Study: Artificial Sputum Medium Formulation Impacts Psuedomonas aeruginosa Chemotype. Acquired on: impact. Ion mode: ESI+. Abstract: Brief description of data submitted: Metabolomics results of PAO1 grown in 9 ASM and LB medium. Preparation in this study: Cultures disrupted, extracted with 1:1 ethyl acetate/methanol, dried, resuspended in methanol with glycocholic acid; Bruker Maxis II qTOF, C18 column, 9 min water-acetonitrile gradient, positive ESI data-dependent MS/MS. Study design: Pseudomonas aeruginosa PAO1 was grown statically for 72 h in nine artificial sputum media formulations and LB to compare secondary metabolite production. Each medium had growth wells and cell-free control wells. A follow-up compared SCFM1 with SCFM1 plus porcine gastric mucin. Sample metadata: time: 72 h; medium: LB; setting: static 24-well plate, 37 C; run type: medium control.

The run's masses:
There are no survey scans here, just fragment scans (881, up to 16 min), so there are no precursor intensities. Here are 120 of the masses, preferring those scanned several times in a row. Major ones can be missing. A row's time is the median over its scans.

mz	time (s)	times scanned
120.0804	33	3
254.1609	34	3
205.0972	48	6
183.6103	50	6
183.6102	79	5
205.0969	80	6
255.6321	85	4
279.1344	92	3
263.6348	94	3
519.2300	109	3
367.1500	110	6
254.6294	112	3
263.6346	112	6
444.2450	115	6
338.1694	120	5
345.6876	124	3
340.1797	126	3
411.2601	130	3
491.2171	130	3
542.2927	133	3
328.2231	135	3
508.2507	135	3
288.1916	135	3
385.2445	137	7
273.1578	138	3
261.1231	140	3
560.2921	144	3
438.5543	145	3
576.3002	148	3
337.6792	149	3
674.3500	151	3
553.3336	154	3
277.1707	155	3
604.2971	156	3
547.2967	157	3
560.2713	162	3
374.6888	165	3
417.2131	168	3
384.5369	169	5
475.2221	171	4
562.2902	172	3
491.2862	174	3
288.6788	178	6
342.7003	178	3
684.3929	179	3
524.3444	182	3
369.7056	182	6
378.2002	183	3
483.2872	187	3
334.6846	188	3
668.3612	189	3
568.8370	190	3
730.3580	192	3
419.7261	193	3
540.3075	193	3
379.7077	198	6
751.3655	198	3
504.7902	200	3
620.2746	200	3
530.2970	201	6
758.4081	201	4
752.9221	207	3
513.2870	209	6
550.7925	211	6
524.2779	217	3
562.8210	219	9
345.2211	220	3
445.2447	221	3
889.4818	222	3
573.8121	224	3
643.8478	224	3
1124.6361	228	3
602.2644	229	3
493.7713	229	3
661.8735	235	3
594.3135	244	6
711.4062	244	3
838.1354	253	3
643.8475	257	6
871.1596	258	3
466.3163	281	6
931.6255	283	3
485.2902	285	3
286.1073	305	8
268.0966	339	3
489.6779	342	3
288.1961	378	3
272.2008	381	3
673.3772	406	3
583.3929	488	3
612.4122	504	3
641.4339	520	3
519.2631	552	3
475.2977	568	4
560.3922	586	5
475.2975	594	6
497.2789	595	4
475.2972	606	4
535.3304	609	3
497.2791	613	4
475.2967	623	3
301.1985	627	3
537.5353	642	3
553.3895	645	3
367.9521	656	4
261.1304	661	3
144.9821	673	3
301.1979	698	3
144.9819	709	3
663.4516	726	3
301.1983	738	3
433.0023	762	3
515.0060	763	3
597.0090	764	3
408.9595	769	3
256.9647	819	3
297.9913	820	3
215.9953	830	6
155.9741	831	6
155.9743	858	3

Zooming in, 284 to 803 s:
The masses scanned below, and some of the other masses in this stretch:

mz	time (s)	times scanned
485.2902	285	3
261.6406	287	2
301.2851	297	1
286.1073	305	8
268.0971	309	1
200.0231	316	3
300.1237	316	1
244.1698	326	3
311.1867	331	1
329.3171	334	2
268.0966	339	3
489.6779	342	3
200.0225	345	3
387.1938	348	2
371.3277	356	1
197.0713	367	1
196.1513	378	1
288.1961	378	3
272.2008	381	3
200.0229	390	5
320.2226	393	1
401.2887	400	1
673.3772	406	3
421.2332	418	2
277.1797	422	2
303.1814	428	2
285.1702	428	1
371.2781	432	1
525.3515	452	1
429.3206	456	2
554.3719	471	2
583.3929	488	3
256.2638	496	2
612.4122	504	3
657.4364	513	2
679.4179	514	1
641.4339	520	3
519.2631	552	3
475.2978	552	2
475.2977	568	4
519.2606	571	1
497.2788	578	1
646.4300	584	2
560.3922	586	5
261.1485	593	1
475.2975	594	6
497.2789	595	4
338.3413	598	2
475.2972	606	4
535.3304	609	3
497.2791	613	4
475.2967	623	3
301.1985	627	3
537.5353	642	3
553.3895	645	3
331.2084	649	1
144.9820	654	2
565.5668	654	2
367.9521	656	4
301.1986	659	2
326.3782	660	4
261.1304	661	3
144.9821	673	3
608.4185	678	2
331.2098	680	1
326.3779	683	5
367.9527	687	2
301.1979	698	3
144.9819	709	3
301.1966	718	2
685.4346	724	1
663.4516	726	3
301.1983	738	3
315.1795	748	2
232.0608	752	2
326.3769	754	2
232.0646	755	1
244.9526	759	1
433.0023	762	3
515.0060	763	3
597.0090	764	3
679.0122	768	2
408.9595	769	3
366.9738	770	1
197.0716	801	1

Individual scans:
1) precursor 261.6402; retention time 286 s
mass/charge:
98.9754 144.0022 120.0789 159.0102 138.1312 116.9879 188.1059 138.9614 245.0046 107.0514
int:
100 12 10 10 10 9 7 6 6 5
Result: Likely inorganic or metal-containing ion. This scan alone may not settle the call.

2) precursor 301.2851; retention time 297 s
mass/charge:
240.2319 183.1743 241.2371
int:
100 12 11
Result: Likely lauramidopropyl dimethylamine oxide, CCCCCCCCCCCC(=O)NCCC[N+](C)(C)[O-] or a close isomer (C17H36N2O2, [M+H]+). Likely class: Fatty Acyls.
Peak assignments: 240.2319: C15H30NO+ (loss of C2H7NO) | 183.1743: C12H23O+

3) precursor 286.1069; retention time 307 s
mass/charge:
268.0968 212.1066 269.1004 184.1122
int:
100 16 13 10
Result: Likely Coumarin 343, O=C(O)c1cc2cc3c4c(c2oc1=O)CCCN4CCC3 (C16H15NO4, [M+H]+).
Peak assignments: 268.0968: C16H14NO3+ (loss of H2O) | 212.1066: C14H14NO+ (loss of C2H2O3) | 184.1122: C13H14N+
Chance of each structure for C16H15NO4 [M+H]+: Coumarin 343, O=C(O)c1cc2cc3c4c(c2oc1=O)CCCN4CCC3, p=0.82 | not listed, p=0.18

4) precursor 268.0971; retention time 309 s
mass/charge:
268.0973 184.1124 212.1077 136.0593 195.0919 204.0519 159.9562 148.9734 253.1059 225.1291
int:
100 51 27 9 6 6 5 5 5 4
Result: Appears at about the same time as scan 3, and together they fit one molecule, C16H15NO4, as [M+H]+ there and [M+H-H2O]+ here. The ion is then C16H14NO3+.

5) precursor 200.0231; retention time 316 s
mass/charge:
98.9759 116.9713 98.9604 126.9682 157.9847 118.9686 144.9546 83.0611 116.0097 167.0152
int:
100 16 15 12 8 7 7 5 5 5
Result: Likely inorganic or metal-containing ion.

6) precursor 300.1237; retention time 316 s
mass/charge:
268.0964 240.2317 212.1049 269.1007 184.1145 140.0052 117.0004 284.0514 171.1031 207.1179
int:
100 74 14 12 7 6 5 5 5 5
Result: C17H18NO4+; most likely C17H17NO4 as [M+H]+. No structure assigned. This scan alone may not settle the call.
Peak assignments: 268.0964: C16H14NO3+ (loss of CH4O)
Chance of each structure for C17H17NO4 [M+H]+: COC(=O)c1cc2cc3c4c(c2oc1=O)CCCN4CCC3 (in silico), p=0.17 | not listed, p=0.83

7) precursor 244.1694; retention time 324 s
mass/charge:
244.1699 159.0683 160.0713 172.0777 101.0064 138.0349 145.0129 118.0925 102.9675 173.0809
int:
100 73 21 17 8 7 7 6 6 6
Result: C16H22NO+; most likely C16H21NO as [M+H]+. No structure assigned. This scan alone may not settle the call.
Peak assignments: 244.1699: precursor | 159.0683: C10H9NO+•
Chance of each structure for C16H21NO [M+H]+: HHQ, CCCCCCCc1cc(=O)c2ccccc2[nH]1, p=0.25 | 2-(5-methylhexyl)-1H-quinolin-4-one, CC(C)CCCCc1cc(=O)c2ccccc2[nH]1, p=0.11 | not listed, p=0.64

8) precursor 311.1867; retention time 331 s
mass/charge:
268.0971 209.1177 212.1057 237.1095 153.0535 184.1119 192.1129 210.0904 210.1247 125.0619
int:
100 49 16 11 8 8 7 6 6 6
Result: Ion formula probably C17H27O5+. This scan alone may not settle the call. Some main peaks are unassigned, so the spectrum may be mixed.

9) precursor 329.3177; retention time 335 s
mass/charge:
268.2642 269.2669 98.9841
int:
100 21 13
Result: Ion formula probably C19H41N2O2+. This scan alone may not settle the call.
Peak assignments: 268.2642: C17H34NO+ (loss of C2H7NO)
Chance of each structure for C19H40N2O2 [M+H]+: N,N-dimethyl-3-(tetradecanoylamino)propan-1-amine oxide, CCCCCCCCCCCCCC(=O)NCCC[N+](C)(C)[O-], p=0.35 | not listed, p=0.65

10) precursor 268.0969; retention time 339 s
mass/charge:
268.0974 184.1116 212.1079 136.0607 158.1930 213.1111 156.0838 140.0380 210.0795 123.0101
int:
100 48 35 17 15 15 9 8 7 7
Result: Ion formula probably C16H14NO3+.

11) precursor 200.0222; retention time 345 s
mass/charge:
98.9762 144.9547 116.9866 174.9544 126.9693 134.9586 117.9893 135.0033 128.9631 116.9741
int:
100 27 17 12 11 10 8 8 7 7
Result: Likely inorganic or metal-containing ion.

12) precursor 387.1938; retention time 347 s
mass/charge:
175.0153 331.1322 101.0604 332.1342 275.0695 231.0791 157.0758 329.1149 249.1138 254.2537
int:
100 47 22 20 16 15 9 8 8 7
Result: Low-mass fragments fit 157.0758 C10H9N2+.

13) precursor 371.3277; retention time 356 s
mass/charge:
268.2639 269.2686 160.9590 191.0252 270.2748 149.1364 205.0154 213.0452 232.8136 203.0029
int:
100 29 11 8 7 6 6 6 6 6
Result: Ion formula probably C21H43N2O3+. This scan alone may not settle the call.
Peak assignments: 268.2639: C17H34NO+

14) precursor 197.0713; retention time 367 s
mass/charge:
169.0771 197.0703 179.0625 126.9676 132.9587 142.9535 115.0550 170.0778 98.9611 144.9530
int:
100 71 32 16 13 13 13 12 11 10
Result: C12H9N2O+; most likely C12H8N2O as [M+H]+. No structure assigned.

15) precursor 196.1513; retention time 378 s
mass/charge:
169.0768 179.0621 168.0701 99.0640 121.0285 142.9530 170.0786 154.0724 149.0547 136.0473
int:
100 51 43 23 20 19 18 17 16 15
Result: No annotation.

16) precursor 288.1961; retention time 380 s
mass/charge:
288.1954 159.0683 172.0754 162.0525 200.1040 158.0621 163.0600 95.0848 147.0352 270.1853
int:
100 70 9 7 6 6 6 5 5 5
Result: Ion formula probably C18H26NO2+. This scan alone may not settle the call.
Peak assignments: 288.1954: precursor | 270.1853: C18H24NO+ (loss of H2O) | 172.0754: C11H10NO+ | 159.0683: C10H9NO+• | 95.0848: C7H11+

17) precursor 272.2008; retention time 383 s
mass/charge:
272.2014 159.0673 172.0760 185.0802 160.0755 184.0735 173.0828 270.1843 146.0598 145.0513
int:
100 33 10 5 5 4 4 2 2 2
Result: Tentatively 2-Nonylquinolin-4(1h)-One, CCCCCCCCCc1cc(=O)c2ccccc2[nH]1 (C18H25NO, [M+H]+). Likely class: Quinolines and derivatives.
Peak assignments: 272.2014: precursor | 173.0828: C11H11NO+• | 172.0760: C11H10NO+ | 160.0755: C10H10NO+ | 159.0673: C10H9NO+• | 146.0598: C9H8NO+
Chance of each structure for C18H25NO [M+H]+: 2-Nonylquinolin-4(1h)-One, CCCCCCCCCc1cc(=O)c2ccccc2[nH]1, p=0.63 | 3-methyl-2-octyl-1H-quinolin-4-one, CCCCCCCCc1[nH]c2ccccc2c(=O)c1C, p=0.04 | not listed, p=0.33

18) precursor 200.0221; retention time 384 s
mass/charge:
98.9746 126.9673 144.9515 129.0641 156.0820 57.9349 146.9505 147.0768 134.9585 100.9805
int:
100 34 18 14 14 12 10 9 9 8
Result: Likely inorganic or metal-containing ion.

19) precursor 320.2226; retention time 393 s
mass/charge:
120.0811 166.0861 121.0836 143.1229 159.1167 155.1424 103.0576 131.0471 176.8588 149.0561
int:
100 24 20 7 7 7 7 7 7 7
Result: Tentatively Phe-C10:0, CCCCCCCCCC(=O)NC(Cc1ccccc1)C(=O)O or a related isomer (C19H29NO3, [M+H]+). This scan alone may not settle the call.
Peak assignments: 166.0861: C9H12NO2+ | 159.1167: C12H15+ | 155.1424: C10H19O+ | 120.0811: C8H10N+
Chance of each structure for C19H29NO3 [M+H]+: Phe-C10:0, CCCCCCCCCC(=O)NC(Cc1ccccc1)C(=O)O, p=0.28 | 2-(3,7-dimethyloctanoylamino)-3-phenylpropanoic acid, CC(C)CCCC(C)CC(=O)NC(Cc1ccccc1)C(=O)O, p=0.04 | not listed, p=0.68

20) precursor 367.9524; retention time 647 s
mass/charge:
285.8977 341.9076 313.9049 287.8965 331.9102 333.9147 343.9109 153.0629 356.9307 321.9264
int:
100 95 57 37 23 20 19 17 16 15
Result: Likely inorganic or metal-containing ion.

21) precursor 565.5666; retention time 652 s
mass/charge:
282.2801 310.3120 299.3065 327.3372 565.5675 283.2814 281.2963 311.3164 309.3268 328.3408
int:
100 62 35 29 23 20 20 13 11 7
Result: Ion formula C36H73N2O2+; adduct and structure open. This scan alone may not settle the call.

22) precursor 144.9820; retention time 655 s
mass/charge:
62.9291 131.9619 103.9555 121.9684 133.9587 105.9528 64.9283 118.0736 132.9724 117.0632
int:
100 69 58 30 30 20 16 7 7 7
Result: Likely inorganic or metal-containing ion.

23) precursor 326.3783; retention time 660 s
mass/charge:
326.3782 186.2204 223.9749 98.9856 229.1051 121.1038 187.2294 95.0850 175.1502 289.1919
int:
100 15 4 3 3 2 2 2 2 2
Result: Tentatively Didecyl-dimethylammonium, CCCCCCCCCC[N+](C)(C)CCCCCCCCCC or a related isomer (C22H48N, [M]+).

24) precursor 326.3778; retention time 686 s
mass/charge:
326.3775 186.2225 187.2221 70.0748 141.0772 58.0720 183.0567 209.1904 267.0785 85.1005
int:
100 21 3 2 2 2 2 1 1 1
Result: Ion formula C22H48N+; adduct and structure open.

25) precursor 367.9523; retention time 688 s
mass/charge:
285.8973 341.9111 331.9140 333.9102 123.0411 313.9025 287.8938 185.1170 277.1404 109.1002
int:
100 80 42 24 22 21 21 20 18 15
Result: Likely inorganic or metal-containing ion. This scan alone may not settle the call.

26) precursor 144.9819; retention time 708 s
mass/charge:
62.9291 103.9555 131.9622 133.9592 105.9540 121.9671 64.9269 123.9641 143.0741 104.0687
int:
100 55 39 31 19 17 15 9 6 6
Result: Likely inorganic or metal-containing ion.

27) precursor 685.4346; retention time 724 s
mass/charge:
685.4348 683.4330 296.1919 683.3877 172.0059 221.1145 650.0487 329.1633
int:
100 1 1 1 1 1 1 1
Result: Ion formula C42H63NaO4P+; adduct and structure open. This ion alone may not settle the call.

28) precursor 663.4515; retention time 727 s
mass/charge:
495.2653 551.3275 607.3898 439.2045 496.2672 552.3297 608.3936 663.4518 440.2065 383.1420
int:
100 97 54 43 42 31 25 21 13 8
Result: Likely Tris(2,4-di-tert-butylphenyl)phosphate, CC(C)(C)c1ccc(OP(=O)(Oc2ccc(C(C)(C)C)cc2C(C)(C)C)Oc2ccc(C(C)(C)C)cc2C(C)(C)C)c(C(C)(C)C)c1 (C42H63O4P, [M+H]+).
Peak assignments: 663.4518: precursor | 607.3898: C38H56O4P+ (loss of C4H8) | 551.3275: C34H48O4P+ | 495.2653: C30H40O4P+ | 439.2045: C26H32O4P+
Chance of each structure for C42H63O4P [M+H]+: Tris(2,4-di-tert-butylphenyl)phosphate, CC(C)(C)c1ccc(OP(=O)(Oc2ccc(C(C)(C)C)cc2C(C)(C)C)Oc2ccc(C(C)(C)C)cc2C(C)(C)C)c(C(C)(C)C)c1, p=0.84 | not listed, p=0.16

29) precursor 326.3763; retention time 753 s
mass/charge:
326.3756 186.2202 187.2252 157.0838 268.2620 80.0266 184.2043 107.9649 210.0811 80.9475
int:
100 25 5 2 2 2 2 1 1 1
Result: Ion formula C22H48N+; adduct and structure open. This scan alone may not settle the call.

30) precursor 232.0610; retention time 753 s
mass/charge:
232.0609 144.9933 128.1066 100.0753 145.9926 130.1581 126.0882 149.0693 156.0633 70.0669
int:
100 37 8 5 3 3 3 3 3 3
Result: 3[N-Morpholino]propane sulfonic acid, O=S(=O)(O)CCCN1CCOCC1; C7H15NO4S, [M+Na]+. No standard was run.
Peak assignments: 232.0609: precursor | 156.0633: C5H11NNaO3+ (loss of C2H4OS) | 144.9933: C3H6NaO3S+ (loss of C4H9NO) | 128.1066: C7H14NO+ (*CCCN1CCOCC1) | 126.0882: C5H13NNaO+ | 100.0753: C5H10NO+ methylene-morpholinium
Chance of each structure for C7H15NO4S [M+Na]+: 3[N-Morpholino]propane sulfonic acid, O=S(=O)(O)CCCN1CCOCC1, p=0.91 | not listed, p=0.09

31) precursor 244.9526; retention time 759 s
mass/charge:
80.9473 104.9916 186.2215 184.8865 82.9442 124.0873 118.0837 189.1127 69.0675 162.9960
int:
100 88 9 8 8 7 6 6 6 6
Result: Likely inorganic or metal-containing ion.

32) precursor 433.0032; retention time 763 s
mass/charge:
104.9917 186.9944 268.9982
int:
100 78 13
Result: Reads as salt cluster ion (C10H15O10Na6+).

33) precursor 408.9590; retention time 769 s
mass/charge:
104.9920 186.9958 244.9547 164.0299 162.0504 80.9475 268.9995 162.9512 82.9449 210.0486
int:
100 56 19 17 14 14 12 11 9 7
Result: Reads as salt cluster ion (C8H12O8ClNa6+).

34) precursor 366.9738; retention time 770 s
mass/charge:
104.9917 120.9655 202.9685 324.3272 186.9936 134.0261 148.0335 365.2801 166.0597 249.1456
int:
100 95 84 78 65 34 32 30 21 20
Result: Reads as salt cluster ion (C6H12O10PNa4+). This scan alone may not settle the call.

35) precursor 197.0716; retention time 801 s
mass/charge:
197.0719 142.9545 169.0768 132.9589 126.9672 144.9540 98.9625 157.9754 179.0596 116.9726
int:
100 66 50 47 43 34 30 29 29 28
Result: Likely inorganic or metal-containing ion.

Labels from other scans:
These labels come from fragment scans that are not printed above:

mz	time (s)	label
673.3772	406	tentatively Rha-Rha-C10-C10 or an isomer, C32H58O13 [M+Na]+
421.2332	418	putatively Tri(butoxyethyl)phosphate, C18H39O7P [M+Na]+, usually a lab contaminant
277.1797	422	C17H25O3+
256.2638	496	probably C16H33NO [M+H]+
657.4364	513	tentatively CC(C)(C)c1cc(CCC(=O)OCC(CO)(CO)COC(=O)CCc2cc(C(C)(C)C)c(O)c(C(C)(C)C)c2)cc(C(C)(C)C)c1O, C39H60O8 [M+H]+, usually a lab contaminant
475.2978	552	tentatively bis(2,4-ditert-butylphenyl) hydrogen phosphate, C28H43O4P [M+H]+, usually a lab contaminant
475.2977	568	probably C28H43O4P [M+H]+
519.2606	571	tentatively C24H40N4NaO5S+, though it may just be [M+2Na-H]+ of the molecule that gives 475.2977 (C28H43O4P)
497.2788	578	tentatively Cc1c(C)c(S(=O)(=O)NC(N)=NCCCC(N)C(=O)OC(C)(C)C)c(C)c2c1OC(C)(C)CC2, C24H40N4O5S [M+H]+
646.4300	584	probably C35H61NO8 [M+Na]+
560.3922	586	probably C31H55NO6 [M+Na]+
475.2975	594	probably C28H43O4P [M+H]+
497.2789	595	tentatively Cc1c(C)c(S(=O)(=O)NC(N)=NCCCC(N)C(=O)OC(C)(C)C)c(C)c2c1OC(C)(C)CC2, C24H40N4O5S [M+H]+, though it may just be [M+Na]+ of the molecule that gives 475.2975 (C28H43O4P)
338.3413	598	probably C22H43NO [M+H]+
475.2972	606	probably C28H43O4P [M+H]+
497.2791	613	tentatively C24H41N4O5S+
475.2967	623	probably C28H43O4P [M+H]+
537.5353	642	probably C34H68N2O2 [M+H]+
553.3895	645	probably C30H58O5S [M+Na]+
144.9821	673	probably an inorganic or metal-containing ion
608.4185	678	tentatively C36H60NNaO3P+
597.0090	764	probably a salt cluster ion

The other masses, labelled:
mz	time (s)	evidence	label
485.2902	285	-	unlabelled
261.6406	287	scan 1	probably an inorganic or metal-containing ion
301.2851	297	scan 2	likely lauramidopropyl dimethylamine oxide or an isomer, C17H36N2O2 [M+H]+, usually a lab contaminant
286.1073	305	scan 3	likely Coumarin 343, C16H15NO4 [M+H]+, usually a lab contaminant
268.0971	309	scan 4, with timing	probably [M+H-H2O]+ of the molecule that gives 286.1073 (likely Coumarin 343), usually a lab contaminant
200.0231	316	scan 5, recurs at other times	probably an inorganic or metal-containing ion (perhaps background, or a peak's tail)
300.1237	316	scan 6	probably C17H17NO4 [M+H]+
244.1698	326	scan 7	probably C16H21NO [M+H]+
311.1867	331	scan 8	tentatively C17H27O5+ (the spectrum may be mixed)
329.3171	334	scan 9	tentatively C19H41N2O2+
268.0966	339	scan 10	tentatively C16H14NO3+
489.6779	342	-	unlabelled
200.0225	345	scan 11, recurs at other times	probably an inorganic or metal-containing ion (perhaps background, or a peak's tail)
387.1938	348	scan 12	unlabelled
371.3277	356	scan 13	tentatively C21H43N2O3+
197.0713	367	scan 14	probably C12H8N2O [M+H]+
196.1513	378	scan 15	unlabelled
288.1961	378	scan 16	tentatively C18H26NO2+
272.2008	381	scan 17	tentatively 2-Nonylquinolin-4(1h)-One, C18H25NO [M+H]+
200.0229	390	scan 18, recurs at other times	probably an inorganic or metal-containing ion (perhaps background, or a peak's tail)
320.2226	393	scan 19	tentatively Phe-C10:0 or an isomer, C19H29NO3 [M+H]+
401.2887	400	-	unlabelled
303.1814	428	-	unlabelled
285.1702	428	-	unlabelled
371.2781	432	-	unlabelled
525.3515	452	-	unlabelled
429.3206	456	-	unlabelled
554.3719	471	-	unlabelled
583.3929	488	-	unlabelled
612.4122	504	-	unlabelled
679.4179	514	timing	probably [M+Na]+ of the molecule that gives 657.4364 (C39H60O8), usually a lab contaminant
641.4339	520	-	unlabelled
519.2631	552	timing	probably [M+2Na-H]+ of the molecule that gives 475.2978 (C28H43O4P), usually a lab contaminant
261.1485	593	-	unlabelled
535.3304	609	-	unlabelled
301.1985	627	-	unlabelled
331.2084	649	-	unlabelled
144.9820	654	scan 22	probably an inorganic or metal-containing ion
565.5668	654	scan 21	probably C36H73N2O2+
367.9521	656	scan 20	probably an inorganic or metal-containing ion
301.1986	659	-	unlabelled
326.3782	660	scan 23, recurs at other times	tentatively Didecyl-dimethylammonium or an isomer, C22H48N [M]+, usually a lab contaminant (perhaps background, or a peak's tail)
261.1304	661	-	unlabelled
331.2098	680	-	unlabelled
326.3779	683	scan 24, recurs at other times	probably C22H48N+ (perhaps background, or a peak's tail)
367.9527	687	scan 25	probably an inorganic or metal-containing ion
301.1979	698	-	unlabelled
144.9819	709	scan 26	probably an inorganic or metal-containing ion
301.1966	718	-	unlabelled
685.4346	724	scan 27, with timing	probably [M+Na]+ of the molecule that gives 663.4516 (likely Tris(2,4-di-tert-butylphenyl)phosphate), usually a lab contaminant
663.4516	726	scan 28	likely Tris(2,4-di-tert-butylphenyl)phosphate, C42H63O4P [M+H]+, usually a lab contaminant
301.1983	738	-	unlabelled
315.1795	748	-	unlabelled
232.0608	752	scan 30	3[N-Morpholino]propane sulfonic acid, C7H15NO4S [M+Na]+, usually a lab contaminant
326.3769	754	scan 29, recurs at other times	probably C22H48N+ (perhaps background, or a peak's tail)
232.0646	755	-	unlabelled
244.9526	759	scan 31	probably an inorganic or metal-containing ion
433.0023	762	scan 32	probably a salt cluster ion
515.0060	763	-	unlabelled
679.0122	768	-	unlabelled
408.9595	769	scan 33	probably a salt cluster ion
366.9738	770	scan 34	probably a salt cluster ion
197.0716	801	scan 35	probably an inorganic or metal-containing ion

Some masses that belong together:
- At 305 s, 2 masses probably come from one molecule, likely Coumarin 343 (C16H15NO4), usually a lab contaminant: 286.1073 [M+H]+ and 268.0971 [M+H-H2O]+.
- At 513 s, 2 masses probably come from one molecule, tentatively CC(C)(C)c1cc(CCC(=O)OCC(CO)(CO)COC(=O)CCc2cc(C(C)(C)C)c(O)c(C(C)(C)C)c2)cc(C(C)(C)C)c1O (C39H60O8), usually a lab contaminant: 657.4364 [M+H]+ and 679.4179 [M+Na]+.
- At 552 s, 2 masses probably come from one molecule, tentatively bis(2,4-ditert-butylphenyl) hydrogen phosphate (C28H43O4P), usually a lab contaminant: 475.2978 [M+H]+ and 519.2631 [M+2Na-H]+.
- At 726 s, 2 masses probably come from one molecule, likely Tris(2,4-di-tert-butylphenyl)phosphate (C42H63O4P), usually a lab contaminant: 663.4516 [M+H]+ and 685.4346 [M+Na]+.